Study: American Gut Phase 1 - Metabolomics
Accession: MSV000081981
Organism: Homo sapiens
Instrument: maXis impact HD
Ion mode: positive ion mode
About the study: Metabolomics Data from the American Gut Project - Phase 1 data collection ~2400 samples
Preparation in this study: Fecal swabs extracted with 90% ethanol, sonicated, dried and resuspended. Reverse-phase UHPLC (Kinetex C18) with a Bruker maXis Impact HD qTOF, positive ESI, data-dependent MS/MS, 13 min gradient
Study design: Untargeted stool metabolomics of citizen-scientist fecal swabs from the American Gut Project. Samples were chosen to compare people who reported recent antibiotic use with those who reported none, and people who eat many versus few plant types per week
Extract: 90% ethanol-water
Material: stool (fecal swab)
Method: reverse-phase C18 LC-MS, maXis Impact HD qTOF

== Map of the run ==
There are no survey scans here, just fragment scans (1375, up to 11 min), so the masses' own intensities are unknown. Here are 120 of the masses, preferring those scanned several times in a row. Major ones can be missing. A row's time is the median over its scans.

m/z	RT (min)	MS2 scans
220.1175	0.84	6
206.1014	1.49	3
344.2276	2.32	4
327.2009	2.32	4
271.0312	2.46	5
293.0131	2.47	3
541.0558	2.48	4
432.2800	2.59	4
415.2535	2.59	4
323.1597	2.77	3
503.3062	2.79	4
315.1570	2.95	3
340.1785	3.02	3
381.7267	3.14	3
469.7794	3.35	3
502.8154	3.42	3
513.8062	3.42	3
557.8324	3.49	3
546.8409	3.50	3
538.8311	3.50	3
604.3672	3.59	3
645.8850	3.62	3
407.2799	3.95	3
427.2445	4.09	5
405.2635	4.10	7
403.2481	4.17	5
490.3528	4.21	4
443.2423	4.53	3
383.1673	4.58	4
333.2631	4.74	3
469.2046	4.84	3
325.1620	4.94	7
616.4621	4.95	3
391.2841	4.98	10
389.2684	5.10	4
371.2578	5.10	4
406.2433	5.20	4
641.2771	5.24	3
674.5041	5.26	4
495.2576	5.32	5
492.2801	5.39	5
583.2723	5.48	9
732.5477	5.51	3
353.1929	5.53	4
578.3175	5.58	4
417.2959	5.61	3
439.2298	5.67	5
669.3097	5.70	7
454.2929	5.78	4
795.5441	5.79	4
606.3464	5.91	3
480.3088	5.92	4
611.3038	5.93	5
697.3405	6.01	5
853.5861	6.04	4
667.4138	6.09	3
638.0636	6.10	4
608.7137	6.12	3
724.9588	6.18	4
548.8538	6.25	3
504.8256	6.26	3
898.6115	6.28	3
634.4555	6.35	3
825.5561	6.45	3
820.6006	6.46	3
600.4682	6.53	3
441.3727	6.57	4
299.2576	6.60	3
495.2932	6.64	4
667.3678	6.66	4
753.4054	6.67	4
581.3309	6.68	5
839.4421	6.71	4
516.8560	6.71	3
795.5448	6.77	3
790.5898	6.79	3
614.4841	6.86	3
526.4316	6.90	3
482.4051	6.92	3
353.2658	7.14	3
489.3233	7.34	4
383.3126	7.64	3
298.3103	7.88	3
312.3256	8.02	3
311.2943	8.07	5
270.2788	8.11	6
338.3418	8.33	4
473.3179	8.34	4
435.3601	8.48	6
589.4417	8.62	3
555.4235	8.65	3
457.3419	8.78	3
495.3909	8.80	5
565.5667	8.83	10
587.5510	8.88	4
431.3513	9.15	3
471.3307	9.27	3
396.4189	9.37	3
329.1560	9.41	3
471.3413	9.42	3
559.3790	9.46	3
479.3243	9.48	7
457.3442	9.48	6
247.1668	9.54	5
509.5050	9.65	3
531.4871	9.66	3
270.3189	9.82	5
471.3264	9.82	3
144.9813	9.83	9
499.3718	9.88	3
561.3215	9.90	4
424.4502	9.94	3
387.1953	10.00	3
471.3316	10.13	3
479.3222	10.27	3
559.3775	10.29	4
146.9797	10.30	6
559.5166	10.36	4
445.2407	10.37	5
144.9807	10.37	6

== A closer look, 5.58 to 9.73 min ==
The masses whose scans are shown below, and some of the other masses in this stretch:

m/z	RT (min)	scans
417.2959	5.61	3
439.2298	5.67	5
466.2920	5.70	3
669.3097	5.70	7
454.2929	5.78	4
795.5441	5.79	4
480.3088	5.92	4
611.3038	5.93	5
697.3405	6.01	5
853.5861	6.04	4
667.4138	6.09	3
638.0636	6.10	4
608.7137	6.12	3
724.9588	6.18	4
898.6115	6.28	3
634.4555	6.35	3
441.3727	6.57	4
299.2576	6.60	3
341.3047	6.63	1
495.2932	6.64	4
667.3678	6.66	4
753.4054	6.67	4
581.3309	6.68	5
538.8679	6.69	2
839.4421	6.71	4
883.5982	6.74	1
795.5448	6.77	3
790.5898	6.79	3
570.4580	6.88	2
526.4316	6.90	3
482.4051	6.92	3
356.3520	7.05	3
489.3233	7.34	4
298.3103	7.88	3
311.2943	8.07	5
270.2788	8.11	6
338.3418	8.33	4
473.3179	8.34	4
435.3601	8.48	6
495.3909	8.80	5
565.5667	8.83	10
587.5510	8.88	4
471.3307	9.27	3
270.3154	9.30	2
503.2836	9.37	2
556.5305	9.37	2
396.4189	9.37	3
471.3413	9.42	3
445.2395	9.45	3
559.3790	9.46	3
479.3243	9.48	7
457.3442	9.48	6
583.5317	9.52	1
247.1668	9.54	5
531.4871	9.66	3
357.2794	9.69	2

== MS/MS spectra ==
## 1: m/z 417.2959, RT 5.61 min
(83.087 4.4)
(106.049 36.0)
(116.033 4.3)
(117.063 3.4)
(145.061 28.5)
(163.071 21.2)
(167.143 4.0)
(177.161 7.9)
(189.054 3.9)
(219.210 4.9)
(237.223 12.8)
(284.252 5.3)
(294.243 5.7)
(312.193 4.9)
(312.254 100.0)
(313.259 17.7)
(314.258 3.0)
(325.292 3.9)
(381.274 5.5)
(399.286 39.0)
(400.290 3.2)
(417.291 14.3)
C21H41N2O6+; most likely C21H40N2O6 as [M+H]+. No structure assigned. Estimated probability 0.96. Likely class: Carboxylic acids and derivatives.
Peak assignments:
417.291: C21H41N2O6+ (precursor)
399.286: C21H39N2O5+ loss of H2O
381.274: C21H37N2O4+ loss of 2 H2O
312.254: C18H34NO3+
294.243: C18H32NO2+
219.210: C16H27+
167.143: C11H19O+
163.071: C5H11N2O4+
145.061: C5H9N2O3+
106.049: C3H8NO3+
Chance of each structure for C21H40N2O6 [M+H]+:
CCCCCCCCCCCCCC(O)CC(=O)NCC(=O)NC(CO)C(=O)O (in silico): 20%
CC(C)CCCCCCCCCCC(O)CC(=O)NCC(=O)NC(CO)C(=O)O (in silico): 4%
something else: 76%

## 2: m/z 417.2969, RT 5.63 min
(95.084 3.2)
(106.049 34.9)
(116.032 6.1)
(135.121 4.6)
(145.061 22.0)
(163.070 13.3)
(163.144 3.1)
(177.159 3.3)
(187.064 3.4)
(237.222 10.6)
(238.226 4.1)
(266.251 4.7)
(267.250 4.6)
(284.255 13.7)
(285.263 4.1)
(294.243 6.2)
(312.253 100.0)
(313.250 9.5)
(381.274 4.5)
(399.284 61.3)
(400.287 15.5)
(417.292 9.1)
C21H41N2O6+; most likely C21H40N2O6 as [M+H]+. No structure assigned. Estimated probability 0.97. Likely class: Carboxylic acids and derivatives.
Peak assignments:
417.292: C21H41N2O6+ (precursor)
399.284: C21H39N2O5+ loss of H2O
381.274: C21H37N2O4+ loss of 2 H2O
312.253: C18H34NO3+
294.243: C18H32NO2+
237.222: C16H29O+
163.070: C5H11N2O4+
145.061: C5H9N2O3+
106.049: C3H8NO3+
Chance of each structure for C21H40N2O6 [M+H]+:
CCCCCCCCCCCCCC(O)CC(=O)NCC(=O)NC(CO)C(=O)O (in silico): 20%
CC(C)CCCCCCCCCCC(O)CC(=O)NCC(=O)NC(CO)C(=O)O (in silico): 4%
something else: 76%

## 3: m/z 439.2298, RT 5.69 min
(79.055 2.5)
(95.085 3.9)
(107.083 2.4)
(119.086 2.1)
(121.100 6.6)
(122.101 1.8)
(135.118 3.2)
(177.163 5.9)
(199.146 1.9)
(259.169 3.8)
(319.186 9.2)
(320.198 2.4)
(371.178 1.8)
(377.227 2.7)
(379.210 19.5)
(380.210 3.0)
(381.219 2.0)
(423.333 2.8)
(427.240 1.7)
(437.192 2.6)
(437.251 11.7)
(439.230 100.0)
C21H36NaO8+; most likely C21H36O8 as [M+Na]+. No structure assigned. Estimated probability 0.94. Likely class: Carboxylic acids and derivatives.
Peak assignments:
439.230: C21H36NaO8+ (precursor)
320.198: C19H28O4+•
319.186: C17H28NaO4+
177.163: C13H21+
121.100: C9H13+
119.086: C9H11+
95.085: C7H11+

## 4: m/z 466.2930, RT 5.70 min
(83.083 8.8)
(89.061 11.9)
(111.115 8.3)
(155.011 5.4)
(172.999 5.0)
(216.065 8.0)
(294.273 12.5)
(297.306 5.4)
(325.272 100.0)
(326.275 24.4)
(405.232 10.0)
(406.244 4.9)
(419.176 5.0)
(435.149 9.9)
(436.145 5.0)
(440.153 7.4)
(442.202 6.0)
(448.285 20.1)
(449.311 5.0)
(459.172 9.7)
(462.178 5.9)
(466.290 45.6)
Fragments are those of a lysophosphatidylethanolamine. Mass fits LPE 17:1, C22H44NO7P, as [M+H]+.
Peak assignments:
466.290: C22H45NO7P+ (precursor)
325.272: C20H37O3+
172.999: C6H6O4P+

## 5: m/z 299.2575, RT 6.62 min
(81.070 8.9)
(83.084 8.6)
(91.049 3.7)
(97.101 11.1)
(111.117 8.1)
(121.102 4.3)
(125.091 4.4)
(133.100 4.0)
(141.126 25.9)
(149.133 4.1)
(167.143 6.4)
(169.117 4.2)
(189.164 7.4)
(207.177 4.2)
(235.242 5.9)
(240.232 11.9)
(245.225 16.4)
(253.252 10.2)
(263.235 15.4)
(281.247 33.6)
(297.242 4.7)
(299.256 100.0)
The ion is C18H35O3+. Estimated probability 0.99.
Peak assignments:
299.256: C18H35O3+ (precursor)
281.247: C18H33O2+ loss of H2O
263.235: C18H31O+ loss of 2 H2O
253.252: C17H33O+ loss of CH2O2
245.225: C18H29+ loss of 3 H2O
235.242: C17H31+ loss of CH2O2 + H2O
167.143: C11H19O+
149.133: C11H17+
111.117: C8H15+
97.101: C7H13+
81.070: C6H9+
Chance of each structure for C18H34O3 [M+H]+:
CCCCCC1OC1CCCCCCCCCCC(=O)O: 4%
10-Oxooctadecanoic acid, CCCCCCCCC(=O)CCCCCCCCC(=O)O: 4%
something else: 92%

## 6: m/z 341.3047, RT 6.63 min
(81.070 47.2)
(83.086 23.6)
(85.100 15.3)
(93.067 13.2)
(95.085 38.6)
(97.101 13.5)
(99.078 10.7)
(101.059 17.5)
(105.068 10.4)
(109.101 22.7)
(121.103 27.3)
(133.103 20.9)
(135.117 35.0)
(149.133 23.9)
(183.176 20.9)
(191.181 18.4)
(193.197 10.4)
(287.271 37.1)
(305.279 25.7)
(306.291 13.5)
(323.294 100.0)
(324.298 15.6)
The ion is C21H41O3+. Estimated probability 1.00.
Peak assignments:
323.294: C21H39O2+ loss of H2O
287.271: C21H35+ loss of 3 H2O
149.133: C11H17+
135.117: C10H15+
109.101: C8H13+
101.059: C5H9O2+
97.101: C7H13+
95.085: C7H11+
85.100: C6H13+
83.086: C6H11+
81.070: C6H9+

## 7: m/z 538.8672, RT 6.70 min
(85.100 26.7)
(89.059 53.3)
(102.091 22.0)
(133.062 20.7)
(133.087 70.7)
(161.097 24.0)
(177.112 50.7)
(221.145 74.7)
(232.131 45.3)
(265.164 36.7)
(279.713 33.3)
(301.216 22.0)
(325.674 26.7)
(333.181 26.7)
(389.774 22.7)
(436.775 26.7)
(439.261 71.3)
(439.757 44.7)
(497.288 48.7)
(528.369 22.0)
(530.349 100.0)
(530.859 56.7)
Low-mass fragments fit 102.091 C5H12NO+, 89.059 C4H9O2+, 85.100 C6H13+. Commonly read as 89.059 (polyethylene glycol unit), though other structures fit.

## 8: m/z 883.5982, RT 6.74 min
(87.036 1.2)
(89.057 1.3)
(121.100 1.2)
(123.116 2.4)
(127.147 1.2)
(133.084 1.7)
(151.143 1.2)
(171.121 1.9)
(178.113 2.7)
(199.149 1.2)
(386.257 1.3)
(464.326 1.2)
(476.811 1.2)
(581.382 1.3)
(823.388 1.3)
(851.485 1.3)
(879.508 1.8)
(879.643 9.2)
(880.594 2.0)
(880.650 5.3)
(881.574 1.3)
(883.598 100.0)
Best ion formula, uncertain: C43H88NaO16+. Another ion of the same compound would help confirm this.

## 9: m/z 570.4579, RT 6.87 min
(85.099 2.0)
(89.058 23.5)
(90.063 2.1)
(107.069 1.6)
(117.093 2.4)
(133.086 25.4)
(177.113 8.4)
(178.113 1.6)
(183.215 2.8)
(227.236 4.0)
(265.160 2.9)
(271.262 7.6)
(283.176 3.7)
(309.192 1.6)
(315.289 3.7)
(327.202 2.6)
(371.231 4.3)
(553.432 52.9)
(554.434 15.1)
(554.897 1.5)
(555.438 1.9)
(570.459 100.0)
C29H64NO9+; most likely C29H60O9 as [M+NH4]+. No structure assigned. Estimated probability 0.95. Likely class: Organooxygen compounds.
Peak assignments:
570.459: C29H64NO9+ (precursor)
553.432: C29H61O9+ loss of NH3
327.202: C14H31O8+
283.176: C12H27O7+
271.262: C17H35O2+
227.236: C15H31O+
177.113: C8H17O4+
133.086: C6H13O3+
Chance of each structure for C29H60O9 [M+NH4]+:
CCCCCCCCCCCCCOCCOCCOCCOCCOCCOCCOCCOCCO: 33%
CC(C)CCCCCCCCCCOCCOCCOCCOCCOCCOCCOCCOCCO: 7%
something else: 60%

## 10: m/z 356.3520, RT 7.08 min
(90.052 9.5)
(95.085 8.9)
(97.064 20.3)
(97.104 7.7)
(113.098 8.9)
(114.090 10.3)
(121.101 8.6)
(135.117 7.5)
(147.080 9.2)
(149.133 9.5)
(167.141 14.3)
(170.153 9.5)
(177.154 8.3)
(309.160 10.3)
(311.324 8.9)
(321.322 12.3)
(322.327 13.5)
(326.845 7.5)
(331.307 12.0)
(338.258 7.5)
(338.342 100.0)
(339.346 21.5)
The ion is C22H46NO2+. Estimated probability 0.99.
Peak assignments:
338.342: C22H44NO+ loss of H2O
149.133: C11H17+
135.117: C10H15+
121.101: C9H13+
97.064: C6H9O+
95.085: C7H11+

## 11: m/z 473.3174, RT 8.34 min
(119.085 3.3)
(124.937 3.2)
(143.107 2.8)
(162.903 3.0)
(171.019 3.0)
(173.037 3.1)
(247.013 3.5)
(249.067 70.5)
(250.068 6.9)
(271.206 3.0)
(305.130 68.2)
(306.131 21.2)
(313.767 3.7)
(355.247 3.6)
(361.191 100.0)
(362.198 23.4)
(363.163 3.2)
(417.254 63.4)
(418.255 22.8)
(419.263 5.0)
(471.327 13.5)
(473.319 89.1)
C29H46O3P+; most likely C29H45O3P as [M+H]+. No structure assigned. Estimated probability 0.92. Likely class: Benzene and substituted derivatives.
Peak assignments:
473.319: C29H46O3P+ (precursor)
417.254: C25H38O3P+ loss of C4H8
362.198: C21H31O3P+•
361.191: C21H30O3P+
305.130: C17H22O3P+
249.067: C13H14O3P+
Chance of each structure for C29H45O3P [M+H]+:
CC(C)(C)c1ccc(OP(C)(=O)Oc2ccc(C(C)(C)C)cc2C(C)(C)C)c(C(C)(C)C)c1: 25%
bis(2,4-ditert-butylphenyl) methyl phosphite, COP(Oc1ccc(C(C)(C)C)cc1C(C)(C)C)Oc1ccc(C(C)(C)C)cc1C(C)(C)C: 14%
Cc1cc(C(C)(C)C)c(OP(O)Oc2ccc(C(C)(C)C)cc2C(C)(C)C)c(C(C)(C)C)c1: 11%
something else: 50%

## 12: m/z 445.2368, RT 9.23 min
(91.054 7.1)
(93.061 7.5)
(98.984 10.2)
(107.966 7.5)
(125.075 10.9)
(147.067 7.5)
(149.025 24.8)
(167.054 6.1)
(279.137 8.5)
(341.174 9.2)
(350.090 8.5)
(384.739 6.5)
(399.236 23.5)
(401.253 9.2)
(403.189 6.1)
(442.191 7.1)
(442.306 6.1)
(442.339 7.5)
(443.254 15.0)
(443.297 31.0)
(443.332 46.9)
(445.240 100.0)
Precursor loses C3H6 to 403.189. Low-mass fragments fit 91.054 C7H7+. Commonly read as 91.054 (benzyl or tropylium), though other structures fit.

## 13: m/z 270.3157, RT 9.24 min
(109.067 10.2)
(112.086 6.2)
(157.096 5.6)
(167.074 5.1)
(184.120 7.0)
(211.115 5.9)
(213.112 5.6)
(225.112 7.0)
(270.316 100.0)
Best ion formula, uncertain: C18H40N+.

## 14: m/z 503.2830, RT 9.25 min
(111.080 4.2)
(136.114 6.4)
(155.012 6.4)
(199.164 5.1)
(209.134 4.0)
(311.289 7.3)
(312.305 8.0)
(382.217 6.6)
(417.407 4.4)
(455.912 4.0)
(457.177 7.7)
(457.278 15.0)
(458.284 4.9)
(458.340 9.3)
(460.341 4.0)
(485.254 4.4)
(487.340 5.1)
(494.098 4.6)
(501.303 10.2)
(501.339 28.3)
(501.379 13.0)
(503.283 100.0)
Precursor loses CH2O2 to 457.278.

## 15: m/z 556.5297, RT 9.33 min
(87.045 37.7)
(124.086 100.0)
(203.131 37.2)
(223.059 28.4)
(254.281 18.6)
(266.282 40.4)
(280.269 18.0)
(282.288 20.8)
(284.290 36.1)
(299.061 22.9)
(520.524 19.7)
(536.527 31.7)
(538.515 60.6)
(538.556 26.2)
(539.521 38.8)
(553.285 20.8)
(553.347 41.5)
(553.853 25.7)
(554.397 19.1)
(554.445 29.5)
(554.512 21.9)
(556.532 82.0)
The ion is C34H70NO4+. A better scan would help confirm this. Some main peaks are unassigned, so the spectrum may be mixed.

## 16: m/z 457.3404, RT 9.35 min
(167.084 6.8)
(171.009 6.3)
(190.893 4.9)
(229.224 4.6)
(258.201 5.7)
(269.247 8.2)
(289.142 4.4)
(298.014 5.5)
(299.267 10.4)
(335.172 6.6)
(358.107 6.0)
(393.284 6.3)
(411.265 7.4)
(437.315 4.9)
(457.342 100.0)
Best ion formula, uncertain: C28H45N2O3+. A better scan would help confirm this.

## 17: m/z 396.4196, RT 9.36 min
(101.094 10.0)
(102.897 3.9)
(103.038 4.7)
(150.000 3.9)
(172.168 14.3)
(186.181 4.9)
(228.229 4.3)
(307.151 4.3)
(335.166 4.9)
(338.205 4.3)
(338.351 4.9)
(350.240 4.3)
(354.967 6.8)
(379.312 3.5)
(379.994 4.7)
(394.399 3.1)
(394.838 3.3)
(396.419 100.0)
Best ion formula, uncertain: C26H54NO+. A better scan would help confirm this.

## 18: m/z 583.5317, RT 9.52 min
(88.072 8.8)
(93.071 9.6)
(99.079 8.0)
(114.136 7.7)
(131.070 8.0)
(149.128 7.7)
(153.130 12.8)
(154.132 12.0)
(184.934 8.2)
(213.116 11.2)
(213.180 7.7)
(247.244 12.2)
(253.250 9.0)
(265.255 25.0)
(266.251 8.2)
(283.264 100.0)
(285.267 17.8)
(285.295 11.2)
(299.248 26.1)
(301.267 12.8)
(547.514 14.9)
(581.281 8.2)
The ion is C36H71O5+. A better scan would help confirm this.

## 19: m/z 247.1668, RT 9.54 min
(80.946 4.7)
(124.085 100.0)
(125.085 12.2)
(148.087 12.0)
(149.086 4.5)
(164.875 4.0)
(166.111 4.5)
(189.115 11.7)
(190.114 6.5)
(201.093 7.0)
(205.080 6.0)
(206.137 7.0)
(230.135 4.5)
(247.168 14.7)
Best ion formula, uncertain: C12H19N6+. A better scan would help confirm this. Some main peaks are unassigned, so the spectrum may be mixed.

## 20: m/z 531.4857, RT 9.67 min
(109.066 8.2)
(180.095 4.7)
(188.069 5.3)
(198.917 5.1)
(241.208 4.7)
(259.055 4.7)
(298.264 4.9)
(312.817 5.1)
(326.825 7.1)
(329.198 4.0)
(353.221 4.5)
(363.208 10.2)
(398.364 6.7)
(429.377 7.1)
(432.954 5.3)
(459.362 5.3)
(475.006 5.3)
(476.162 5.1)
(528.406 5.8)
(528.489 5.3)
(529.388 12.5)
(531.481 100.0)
The ion is C32H64N2NaO2+. Another ion of the same compound would help confirm this.

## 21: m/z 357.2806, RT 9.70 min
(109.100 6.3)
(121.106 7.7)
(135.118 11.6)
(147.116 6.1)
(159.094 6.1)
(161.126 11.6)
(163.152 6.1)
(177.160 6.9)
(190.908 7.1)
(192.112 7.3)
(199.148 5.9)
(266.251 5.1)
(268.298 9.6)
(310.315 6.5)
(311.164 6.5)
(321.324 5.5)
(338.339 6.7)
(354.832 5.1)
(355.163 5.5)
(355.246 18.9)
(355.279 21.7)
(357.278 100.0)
The ion is C24H37O2+. A better scan would help confirm this.

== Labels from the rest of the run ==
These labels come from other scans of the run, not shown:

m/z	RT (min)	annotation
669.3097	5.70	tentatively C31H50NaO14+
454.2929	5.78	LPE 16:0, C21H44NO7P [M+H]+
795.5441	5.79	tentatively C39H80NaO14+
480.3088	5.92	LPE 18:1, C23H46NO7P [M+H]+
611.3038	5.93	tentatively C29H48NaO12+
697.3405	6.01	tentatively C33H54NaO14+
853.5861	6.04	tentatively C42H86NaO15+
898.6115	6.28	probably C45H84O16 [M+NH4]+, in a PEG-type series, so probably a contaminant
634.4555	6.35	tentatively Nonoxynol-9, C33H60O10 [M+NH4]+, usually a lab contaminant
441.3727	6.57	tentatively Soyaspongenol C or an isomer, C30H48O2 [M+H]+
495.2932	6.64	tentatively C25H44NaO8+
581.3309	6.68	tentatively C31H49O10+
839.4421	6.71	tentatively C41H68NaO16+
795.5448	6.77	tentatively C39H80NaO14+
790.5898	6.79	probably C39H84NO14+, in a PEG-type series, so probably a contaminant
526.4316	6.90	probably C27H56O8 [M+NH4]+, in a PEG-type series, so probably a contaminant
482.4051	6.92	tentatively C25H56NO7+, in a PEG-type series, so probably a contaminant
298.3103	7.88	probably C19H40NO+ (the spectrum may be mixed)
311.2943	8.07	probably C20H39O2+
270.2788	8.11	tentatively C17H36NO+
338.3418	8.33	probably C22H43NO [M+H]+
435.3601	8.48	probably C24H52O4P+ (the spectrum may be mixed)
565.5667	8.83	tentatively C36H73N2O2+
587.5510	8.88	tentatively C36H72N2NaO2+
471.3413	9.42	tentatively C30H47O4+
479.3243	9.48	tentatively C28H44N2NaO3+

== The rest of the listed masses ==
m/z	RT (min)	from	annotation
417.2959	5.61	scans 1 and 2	probably C21H40N2O6 [M+H]+
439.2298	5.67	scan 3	probably C21H36O8 [M+Na]+
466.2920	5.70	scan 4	LPE 17:1, C22H44NO7P [M+H]+
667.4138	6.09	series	likely an ethoxylated polymer, one of a series with steps of C2H4O
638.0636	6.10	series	likely an ethoxylated polymer, one of a series with steps of C2H4O
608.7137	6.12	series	likely an ethoxylated polymer, one of a series with steps of C2H4O
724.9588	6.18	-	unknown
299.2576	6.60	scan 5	C18H35O3+
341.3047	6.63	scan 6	C21H41O3+
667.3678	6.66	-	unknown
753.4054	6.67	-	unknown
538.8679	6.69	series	likely an ethoxylated polymer, one of a series with steps of C2H4O
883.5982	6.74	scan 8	tentatively C43H88NaO16+
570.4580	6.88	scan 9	probably C29H60O9 [M+NH4]+, in a PEG-type series, so probably a contaminant
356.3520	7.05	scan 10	C22H46NO2+
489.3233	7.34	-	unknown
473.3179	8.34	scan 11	probably C29H45O3P [M+H]+
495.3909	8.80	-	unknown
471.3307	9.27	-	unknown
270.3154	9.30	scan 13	tentatively C18H40N+
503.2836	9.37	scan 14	unknown
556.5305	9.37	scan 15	probably C34H70NO4+ (the spectrum may be mixed)
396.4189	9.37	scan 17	tentatively C26H54NO+
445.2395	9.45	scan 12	unknown
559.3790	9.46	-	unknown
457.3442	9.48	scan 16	tentatively C28H45N2O3+
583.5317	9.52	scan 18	probably C36H71O5+
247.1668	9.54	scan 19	tentatively C12H19N6+ (the spectrum may be mixed)
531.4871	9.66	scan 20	probably C32H64N2NaO2+
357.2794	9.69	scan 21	probably C24H37O2+